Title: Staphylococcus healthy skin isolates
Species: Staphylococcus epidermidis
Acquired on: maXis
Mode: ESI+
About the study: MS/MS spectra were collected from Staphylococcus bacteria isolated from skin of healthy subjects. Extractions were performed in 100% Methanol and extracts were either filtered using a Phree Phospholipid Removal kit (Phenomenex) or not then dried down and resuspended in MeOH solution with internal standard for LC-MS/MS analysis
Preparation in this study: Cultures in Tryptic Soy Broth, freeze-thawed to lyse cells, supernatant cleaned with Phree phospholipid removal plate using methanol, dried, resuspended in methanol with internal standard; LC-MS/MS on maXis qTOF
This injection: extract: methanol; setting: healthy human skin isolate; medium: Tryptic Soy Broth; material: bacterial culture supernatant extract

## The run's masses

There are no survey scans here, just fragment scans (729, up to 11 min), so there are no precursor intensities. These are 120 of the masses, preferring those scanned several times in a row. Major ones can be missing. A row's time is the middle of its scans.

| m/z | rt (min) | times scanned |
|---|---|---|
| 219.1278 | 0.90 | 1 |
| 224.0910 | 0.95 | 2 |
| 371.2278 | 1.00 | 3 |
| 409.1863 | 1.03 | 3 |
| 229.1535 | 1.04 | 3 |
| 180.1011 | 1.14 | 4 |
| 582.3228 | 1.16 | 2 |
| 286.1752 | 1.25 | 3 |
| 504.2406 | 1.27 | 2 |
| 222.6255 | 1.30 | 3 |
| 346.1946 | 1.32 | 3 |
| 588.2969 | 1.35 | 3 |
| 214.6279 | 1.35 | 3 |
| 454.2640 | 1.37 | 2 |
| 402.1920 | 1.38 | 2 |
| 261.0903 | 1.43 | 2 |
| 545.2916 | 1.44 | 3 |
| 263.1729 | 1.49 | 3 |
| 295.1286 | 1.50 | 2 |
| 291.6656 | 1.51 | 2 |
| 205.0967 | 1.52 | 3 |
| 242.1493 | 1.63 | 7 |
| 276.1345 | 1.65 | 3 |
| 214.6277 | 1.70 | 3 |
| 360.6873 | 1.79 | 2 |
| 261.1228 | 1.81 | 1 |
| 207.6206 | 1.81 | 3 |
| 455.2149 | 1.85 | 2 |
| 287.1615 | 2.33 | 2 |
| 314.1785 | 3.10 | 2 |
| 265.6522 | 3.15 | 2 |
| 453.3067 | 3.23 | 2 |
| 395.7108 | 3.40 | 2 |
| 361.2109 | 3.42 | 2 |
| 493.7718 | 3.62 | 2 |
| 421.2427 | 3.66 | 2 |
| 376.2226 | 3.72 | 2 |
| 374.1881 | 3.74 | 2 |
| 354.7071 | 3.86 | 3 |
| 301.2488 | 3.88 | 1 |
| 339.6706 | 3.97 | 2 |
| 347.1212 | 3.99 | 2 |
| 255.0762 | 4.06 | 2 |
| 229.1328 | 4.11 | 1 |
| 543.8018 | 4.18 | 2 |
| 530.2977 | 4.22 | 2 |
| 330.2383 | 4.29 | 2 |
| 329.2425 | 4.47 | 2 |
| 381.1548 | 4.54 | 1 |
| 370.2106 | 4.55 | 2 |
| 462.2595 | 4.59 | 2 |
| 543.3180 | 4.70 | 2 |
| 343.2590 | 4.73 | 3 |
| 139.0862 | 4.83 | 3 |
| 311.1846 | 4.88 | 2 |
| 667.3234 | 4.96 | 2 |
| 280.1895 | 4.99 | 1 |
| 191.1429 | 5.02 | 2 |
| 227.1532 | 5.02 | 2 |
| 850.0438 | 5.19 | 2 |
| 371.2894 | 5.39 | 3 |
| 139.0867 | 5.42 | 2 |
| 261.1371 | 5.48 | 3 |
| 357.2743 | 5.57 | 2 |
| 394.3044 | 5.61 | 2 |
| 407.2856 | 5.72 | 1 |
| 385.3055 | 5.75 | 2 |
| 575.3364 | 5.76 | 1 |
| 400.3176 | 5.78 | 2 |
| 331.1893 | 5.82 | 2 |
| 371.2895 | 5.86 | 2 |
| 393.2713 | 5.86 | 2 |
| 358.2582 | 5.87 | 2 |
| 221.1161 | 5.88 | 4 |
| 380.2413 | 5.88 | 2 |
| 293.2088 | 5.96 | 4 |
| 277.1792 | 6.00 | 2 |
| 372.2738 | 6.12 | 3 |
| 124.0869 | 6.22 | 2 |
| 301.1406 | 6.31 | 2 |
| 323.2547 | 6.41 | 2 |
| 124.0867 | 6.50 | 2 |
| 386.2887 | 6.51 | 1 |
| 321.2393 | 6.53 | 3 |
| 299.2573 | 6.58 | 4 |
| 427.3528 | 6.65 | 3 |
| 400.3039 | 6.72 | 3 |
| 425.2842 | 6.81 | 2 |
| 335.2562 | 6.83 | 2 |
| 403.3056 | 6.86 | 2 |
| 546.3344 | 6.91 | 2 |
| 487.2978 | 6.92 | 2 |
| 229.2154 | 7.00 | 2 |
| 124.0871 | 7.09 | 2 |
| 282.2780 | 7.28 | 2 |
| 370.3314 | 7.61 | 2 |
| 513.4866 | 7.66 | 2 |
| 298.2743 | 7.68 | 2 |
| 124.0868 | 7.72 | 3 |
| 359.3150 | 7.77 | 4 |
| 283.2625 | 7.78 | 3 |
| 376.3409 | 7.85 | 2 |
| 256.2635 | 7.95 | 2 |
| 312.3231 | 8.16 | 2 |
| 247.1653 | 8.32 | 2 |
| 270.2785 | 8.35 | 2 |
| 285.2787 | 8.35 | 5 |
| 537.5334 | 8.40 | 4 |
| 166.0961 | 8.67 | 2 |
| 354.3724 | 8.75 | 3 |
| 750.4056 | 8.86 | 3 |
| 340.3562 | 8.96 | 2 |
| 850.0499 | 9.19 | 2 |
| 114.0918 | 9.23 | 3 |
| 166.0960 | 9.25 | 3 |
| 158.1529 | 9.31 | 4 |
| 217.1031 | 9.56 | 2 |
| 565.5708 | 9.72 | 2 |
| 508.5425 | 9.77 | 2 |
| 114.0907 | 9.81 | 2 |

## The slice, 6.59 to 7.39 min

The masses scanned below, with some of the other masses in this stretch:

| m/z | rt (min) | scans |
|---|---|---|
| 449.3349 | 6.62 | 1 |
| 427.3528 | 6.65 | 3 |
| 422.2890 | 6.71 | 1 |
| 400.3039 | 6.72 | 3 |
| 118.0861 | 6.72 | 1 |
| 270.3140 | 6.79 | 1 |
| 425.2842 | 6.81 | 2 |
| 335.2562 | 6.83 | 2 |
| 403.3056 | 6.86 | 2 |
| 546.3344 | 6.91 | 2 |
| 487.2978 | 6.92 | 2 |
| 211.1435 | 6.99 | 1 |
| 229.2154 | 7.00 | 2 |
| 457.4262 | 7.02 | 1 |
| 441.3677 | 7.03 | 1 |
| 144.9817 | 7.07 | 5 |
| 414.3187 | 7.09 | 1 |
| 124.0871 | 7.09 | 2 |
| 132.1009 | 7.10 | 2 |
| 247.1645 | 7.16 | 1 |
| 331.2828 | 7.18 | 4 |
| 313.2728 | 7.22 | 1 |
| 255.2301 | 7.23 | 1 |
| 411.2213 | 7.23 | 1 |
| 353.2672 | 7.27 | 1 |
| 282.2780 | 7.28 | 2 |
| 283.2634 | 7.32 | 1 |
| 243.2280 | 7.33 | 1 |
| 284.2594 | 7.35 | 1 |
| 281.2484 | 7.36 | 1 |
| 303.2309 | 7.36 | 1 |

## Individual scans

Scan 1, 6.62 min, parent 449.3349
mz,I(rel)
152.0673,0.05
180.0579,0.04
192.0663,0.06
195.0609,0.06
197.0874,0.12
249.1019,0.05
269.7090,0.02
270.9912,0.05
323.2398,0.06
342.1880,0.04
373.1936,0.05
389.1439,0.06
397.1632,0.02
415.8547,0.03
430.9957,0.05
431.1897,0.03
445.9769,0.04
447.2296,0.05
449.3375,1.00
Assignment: The ion is C24H46N2NaO4+. This ion alone may not settle the call.

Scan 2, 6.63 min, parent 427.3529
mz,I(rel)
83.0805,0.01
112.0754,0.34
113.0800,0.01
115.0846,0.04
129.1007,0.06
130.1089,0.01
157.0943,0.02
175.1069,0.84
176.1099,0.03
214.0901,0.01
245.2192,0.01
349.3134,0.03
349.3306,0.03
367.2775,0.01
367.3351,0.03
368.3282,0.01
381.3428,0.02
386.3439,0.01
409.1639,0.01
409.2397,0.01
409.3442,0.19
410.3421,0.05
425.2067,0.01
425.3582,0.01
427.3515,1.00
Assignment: C24H47N2O4+; most likely C24H46N2O4 as [M+H]+. No structure assigned. (p = 0.98). Likely class: Carboxylic acids and derivatives.
Assigned peaks: 112.0754: C6H10NO+ | 115.0846: C5H11N2O+ | 129.1007: C6H13N2O+ | 175.1069: C7H15N2O3+ | 409.3442: C24H45N2O3+ (loss of H2O) | 427.3515: precursor
Structure candidates for C24H46N2O4 [M+H]+, most likely first: 16% CCCCCCCCCCCCCCCCC(=O)NC(CCCNC(C)=O)C(=O)O (in silico) | 7% CCCCCCCCCCCCCCCCC(=O)NCCCC(NC(C)=O)C(=O)O (in silico) | 77% not listed

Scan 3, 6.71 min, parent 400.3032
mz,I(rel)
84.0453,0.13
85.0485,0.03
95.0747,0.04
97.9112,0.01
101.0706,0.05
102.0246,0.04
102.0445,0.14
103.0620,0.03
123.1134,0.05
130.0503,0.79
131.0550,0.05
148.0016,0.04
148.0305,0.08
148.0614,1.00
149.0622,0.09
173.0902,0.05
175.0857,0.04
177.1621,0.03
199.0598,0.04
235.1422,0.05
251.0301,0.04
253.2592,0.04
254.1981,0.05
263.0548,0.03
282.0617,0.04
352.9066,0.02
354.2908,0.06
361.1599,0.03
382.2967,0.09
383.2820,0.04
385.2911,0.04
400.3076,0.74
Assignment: C22H42NO5+; most likely C22H41NO5 as [M+H]+. No structure assigned. (p = 0.84). Likely class: Carboxylic acids and derivatives.
Assigned peaks: 84.0453: C4H6NO+ | 130.0503: C5H8NO3+ | 148.0614: C5H10NO4+ | 382.2967: C22H40NO4+ (loss of H2O) | 383.2820: C22H39O5+ (loss of NH3) | 400.3076: precursor
Structure candidates for C22H41NO5 [M+H]+, most likely first: 5% 2-(heptadecanoylamino)pentanedioic acid, CCCCCCCCCCCCCCCCC(=O)NC(CCC(=O)O)C(=O)O (in silico) | 95% not listed

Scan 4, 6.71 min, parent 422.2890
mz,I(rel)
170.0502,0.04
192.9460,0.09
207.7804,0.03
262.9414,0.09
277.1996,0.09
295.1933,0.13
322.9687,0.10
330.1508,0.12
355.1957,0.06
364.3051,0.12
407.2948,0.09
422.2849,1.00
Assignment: Elutes with scan 3, and the two masses fit one molecule, C22H41NO5, as [M+H]+ there and [M+Na]+ here. So this ion is probably C22H41NNaO5+.

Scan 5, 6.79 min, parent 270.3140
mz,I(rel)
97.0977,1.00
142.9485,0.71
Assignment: Tentative composition C18H40N+. A better scan would help confirm this.

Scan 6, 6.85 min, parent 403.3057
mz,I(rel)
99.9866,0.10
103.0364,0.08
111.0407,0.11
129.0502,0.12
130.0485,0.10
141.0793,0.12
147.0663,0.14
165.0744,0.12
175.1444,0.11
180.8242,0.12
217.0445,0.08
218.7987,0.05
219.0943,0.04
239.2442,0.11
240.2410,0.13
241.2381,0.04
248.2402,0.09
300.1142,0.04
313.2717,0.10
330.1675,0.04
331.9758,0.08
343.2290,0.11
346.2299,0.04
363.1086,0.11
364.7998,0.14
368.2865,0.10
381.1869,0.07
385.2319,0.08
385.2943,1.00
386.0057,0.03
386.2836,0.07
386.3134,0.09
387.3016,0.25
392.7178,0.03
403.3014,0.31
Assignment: Tentative composition C22H43O6+. A better scan would help confirm this.

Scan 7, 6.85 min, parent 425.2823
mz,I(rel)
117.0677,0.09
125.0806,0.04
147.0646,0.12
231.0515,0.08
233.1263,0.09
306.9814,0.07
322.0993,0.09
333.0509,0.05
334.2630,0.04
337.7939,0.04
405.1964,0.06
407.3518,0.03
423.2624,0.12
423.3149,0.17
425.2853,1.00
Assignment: Tentative composition C22H42NaO6+. This ion alone may not settle the call.

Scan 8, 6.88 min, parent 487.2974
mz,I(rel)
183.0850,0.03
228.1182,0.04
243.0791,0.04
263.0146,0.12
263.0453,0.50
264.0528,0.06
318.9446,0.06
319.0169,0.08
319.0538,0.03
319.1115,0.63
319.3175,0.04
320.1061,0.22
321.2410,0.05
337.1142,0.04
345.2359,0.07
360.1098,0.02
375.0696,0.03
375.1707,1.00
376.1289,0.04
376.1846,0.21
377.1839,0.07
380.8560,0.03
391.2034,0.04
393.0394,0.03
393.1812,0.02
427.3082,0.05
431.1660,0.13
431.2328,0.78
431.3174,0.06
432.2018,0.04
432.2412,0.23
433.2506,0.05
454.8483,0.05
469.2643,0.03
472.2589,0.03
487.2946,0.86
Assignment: [M+H]+ of C29H43O4P; best candidate, uncertain: CC(C)(C)c1cc2c(c(C(C)(C)C)c1)OP(=O)(O)Oc1c(cc(C(C)(C)C)cc1C(C)(C)C)C2. (p = 0.53).
Assigned peaks: 263.0453: C13H12O4P+ | 319.1115: C17H20O4P+ | 375.1707: C21H28O4P+ | 377.1839: C21H30O4P+ | 431.2328: C25H36O4P+ (loss of C4H8) | 433.2506: C25H38O4P+ (loss of C4H6) | 487.2946: precursor
Structure candidates for C29H43O4P [M+H]+, most likely first: 53% CC(C)(C)c1cc2c(c(C(C)(C)C)c1)OP(=O)(O)Oc1c(cc(C(C)(C)C)cc1C(C)(C)C)C2 | 3% COP1(=O)Oc2c(cc(C(C)(C)C)cc2C(C)(C)C)-c2cc(C(C)(C)C)cc(C(C)(C)C)c2O1 | 3% CC(C)(C)c1cc(C(C)(C)C)c2cc1Cc1cc(c(C(C)(C)C)cc1C(C)(C)C)OP(=O)(O)O2 | 41% not listed

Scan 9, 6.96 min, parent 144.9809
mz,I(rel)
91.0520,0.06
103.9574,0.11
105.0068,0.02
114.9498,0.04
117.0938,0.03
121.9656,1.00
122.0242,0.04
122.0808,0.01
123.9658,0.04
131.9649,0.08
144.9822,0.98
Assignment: Likely inorganic or metal-containing ion. (p = 0.80)

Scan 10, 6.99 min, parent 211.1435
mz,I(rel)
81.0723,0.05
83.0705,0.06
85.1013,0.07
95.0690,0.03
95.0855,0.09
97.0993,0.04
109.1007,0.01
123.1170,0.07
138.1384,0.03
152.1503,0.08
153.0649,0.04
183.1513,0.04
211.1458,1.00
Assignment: Tentative composition C11H19N2O2+. (p = 0.74).
Assigned peaks: 85.1013: C6H13+ | 95.0855: C7H11+ | 97.0993: C7H13+ | 109.1007: C8H13+ | 123.1170: C9H15+ (loss of C2H4N2O2) | 153.0649: C7H9N2O2+ (loss of C4H10) | 211.1458: precursor

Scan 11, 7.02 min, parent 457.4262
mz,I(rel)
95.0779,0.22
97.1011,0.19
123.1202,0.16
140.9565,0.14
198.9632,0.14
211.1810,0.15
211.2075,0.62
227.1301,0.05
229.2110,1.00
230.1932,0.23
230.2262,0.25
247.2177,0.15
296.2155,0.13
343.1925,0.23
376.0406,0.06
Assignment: Tentative composition C28H57O4+. This ion alone may not settle the call. Much of the strong signal is not assigned to this ion.

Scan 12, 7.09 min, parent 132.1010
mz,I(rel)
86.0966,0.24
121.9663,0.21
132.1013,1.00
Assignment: C6H14NO2+; most likely C6H13NO2 as [M+H]+. No structure assigned. A better scan would help confirm this. (p = 0.88).
Assigned peaks: 86.0966: C5H12N+ (loss of CH2O2) | 132.1013: precursor

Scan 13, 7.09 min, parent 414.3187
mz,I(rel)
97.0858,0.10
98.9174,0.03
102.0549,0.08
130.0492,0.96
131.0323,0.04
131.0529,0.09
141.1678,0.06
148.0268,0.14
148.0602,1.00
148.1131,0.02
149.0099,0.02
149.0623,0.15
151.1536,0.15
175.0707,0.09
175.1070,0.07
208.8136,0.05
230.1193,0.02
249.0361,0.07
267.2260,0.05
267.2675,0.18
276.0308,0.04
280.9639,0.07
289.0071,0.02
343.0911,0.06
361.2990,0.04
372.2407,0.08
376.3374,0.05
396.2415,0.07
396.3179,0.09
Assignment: [M+H]+ of C23H43NO5; probably Glu-C18:0, CCCCCCCCCCCCCCCCCC(=O)NC(CCC(=O)O)C(=O)O or a near isomer. (p = 0.87). Likely class: Carboxylic acids and derivatives.
Assigned peaks: 102.0549: C4H8NO2+ | 130.0492: C5H8NO3+ | 131.0323: C5H7O4+ | 148.0602: C5H10NO4+ | 267.2675: C18H35O+

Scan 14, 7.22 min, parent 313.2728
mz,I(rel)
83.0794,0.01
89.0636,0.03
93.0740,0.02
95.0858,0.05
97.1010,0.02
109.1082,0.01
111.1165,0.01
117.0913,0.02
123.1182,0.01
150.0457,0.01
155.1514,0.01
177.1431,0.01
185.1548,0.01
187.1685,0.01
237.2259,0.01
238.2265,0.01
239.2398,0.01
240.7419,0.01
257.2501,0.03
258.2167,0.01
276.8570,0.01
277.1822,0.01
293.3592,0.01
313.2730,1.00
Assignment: C19H37O3+; most likely C19H36O3 as [M+H]+. No structure assigned. A better scan would help confirm this. (p = 0.75).
Assigned peaks: 95.0858: C7H11+ | 97.1010: C7H13+ | 111.1165: C8H15+ | 117.0913: C6H13O2+ | 123.1182: C9H15+ | 185.1548: C11H21O2+ | 187.1685: C11H23O2+ | 257.2501: C16H33O2+ (loss of C3H4O) | 313.2730: precursor

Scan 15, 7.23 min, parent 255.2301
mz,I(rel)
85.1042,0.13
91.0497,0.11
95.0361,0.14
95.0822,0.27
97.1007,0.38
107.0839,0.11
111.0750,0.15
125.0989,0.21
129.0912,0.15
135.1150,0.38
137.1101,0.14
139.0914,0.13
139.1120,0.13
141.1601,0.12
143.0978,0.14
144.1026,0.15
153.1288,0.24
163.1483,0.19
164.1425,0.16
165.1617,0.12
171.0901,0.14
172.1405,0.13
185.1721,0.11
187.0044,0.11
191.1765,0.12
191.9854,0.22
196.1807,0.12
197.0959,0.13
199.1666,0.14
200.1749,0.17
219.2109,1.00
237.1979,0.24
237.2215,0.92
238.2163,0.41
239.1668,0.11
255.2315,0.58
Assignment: The ion is C16H31O2+.

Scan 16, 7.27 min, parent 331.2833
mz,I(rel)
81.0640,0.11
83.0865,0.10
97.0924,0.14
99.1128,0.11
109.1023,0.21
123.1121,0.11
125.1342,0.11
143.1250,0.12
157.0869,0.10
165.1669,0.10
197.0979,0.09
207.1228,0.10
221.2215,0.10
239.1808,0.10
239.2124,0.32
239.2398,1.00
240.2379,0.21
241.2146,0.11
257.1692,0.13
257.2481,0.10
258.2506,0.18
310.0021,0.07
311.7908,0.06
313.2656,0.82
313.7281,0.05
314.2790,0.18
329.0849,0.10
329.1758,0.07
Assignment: C19H39O4+; most likely C19H38O4 as [M+H]+. No structure assigned. Much of the strong signal is not assigned to this ion.

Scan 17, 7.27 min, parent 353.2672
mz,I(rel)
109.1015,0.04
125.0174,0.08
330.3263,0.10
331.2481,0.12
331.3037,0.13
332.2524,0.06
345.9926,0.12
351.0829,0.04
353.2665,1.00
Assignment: The ion is C19H38NaO4+. This ion alone may not settle the call.

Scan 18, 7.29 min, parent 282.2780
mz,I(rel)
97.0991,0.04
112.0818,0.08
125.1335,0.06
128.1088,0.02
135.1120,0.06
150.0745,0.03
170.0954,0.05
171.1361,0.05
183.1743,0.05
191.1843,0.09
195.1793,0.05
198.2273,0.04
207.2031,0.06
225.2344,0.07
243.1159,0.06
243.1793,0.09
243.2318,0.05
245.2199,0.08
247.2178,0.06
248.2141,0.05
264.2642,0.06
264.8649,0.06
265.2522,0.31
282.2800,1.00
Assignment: The ion is C18H36NO+.

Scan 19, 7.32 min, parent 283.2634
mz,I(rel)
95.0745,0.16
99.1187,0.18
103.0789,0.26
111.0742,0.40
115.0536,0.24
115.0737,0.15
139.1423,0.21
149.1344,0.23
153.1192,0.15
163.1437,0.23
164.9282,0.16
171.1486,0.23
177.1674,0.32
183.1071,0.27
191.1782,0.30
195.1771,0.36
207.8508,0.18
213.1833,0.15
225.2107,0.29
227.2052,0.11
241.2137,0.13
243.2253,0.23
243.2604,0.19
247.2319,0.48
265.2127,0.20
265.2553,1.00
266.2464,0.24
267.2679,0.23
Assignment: The ion is C18H35O2+. A better scan would help confirm this. Much of the strong signal is not assigned to this ion.

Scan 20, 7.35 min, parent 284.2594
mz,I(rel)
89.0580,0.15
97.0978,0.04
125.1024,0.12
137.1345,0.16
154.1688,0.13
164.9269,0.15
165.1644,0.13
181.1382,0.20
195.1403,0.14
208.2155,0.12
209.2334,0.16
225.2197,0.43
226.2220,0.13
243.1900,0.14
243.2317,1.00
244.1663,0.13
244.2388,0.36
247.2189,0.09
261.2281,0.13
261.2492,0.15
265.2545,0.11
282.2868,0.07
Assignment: By mass alone: 165.1644 C12H21+, 89.0580 C4H9O2+. Possible markers: 89.0580 (polyethylene glycol unit). Ranked ion formulas (unconfirmed): C17H34NO2+, score 0.26.

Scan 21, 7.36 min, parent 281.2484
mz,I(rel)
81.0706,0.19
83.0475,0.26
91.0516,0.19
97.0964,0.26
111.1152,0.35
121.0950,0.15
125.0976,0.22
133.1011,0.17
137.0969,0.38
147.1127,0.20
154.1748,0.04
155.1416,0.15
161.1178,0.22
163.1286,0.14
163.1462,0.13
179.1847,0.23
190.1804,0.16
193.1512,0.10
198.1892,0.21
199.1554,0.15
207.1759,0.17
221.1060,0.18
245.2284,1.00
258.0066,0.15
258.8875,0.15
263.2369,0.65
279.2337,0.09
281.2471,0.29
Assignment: C18H33O2+; most likely C18H32O2 as [M+H]+. No structure assigned. (p = 0.78).
Assigned peaks: 81.0706: C6H9+ | 83.0475: C5H7O+ | 111.1152: C8H15+ | 125.0976: C8H13O+ | 133.1011: C10H13+ | 137.0969: C9H13O+ | 155.1416: C10H19O+ | 163.1462: C12H19+ | 207.1759: C14H23O+ (loss of C4H10O) | 245.2284: C18H29+ (loss of 2 H2O) | 263.2369: C18H31O+ (loss of H2O) | 281.2471: precursor

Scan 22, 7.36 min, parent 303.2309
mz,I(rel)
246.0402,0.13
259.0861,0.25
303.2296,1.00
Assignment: Comes out with scan 21, and together they fit one molecule, C18H32O2, as [M+H]+ there and [M+Na]+ here. So this ion is probably C18H32NaO2+.

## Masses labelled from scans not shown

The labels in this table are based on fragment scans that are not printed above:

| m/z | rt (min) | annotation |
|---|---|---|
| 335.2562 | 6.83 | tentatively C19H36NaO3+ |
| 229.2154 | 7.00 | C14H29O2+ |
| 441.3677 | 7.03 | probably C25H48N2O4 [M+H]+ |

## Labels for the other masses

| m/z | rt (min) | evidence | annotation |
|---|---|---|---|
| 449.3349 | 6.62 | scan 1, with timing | probably [M+Na]+ of the molecule that gives 427.3528 (C24H46N2O4) |
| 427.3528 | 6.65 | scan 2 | probably C24H46N2O4 [M+H]+ |
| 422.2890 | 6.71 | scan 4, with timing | probably [M+Na]+ of the molecule that gives 400.3039 (C22H41NO5) |
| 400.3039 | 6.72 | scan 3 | probably C22H41NO5 [M+H]+ |
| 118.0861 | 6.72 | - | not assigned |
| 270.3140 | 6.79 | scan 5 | tentatively C18H40N+ |
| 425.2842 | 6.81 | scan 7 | tentatively C22H42NaO6+ |
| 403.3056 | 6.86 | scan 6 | tentatively C22H43O6+ |
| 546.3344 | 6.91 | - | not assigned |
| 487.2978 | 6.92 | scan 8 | tentatively CC(C)(C)c1cc2c(c(C(C)(C)C)c1)OP(=O)(O)Oc1c(cc(C(C)(C)C)cc1C(C)(C)C)C2, C29H43O4P [M+H]+, usually a lab contaminant |
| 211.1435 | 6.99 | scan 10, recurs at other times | tentatively C11H19N2O2+ (perhaps background, or a peak's tail) |
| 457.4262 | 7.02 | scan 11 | tentatively C28H57O4+ (the spectrum may be mixed) |
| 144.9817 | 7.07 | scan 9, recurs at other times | probably an inorganic or metal-containing ion (perhaps background, or a peak's tail) |
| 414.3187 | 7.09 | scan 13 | likely Glu-C18:0 or an isomer, C23H43NO5 [M+H]+ |
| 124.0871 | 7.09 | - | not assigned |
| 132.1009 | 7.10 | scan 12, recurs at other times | probably C6H13NO2 [M+H]+ (perhaps background, or a peak's tail) |
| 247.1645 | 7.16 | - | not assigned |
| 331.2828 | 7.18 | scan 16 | probably C19H38O4 [M+H]+ (the spectrum may be mixed) |
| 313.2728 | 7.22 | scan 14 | probably C19H36O3 [M+H]+ |
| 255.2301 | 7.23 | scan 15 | probably C16H31O2+ |
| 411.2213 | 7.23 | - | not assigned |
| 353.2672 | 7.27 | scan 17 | probably C19H38NaO4+ |
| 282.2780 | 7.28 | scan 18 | probably C18H36NO+ |
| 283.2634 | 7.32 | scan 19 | probably C18H35O2+ (the spectrum may be mixed) |
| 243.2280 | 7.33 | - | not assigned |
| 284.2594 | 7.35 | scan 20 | not assigned |
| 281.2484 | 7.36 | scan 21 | probably C18H32O2 [M+H]+ |
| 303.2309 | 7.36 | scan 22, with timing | probably [M+Na]+ of the molecule that gives 281.2484 (C18H32O2) |

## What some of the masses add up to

- At 6.65 min, 2 masses probably come from one molecule, C24H46N2O4: 427.3528 [M+H]+ and 449.3349 [M+Na]+.
- At 6.72 min, 2 masses probably come from one molecule, C22H41NO5: 400.3039 [M+H]+ and 422.2890 [M+Na]+.
- At 7.36 min, 2 masses probably come from one molecule, C18H32O2: 281.2484 [M+H]+ and 303.2309 [M+Na]+.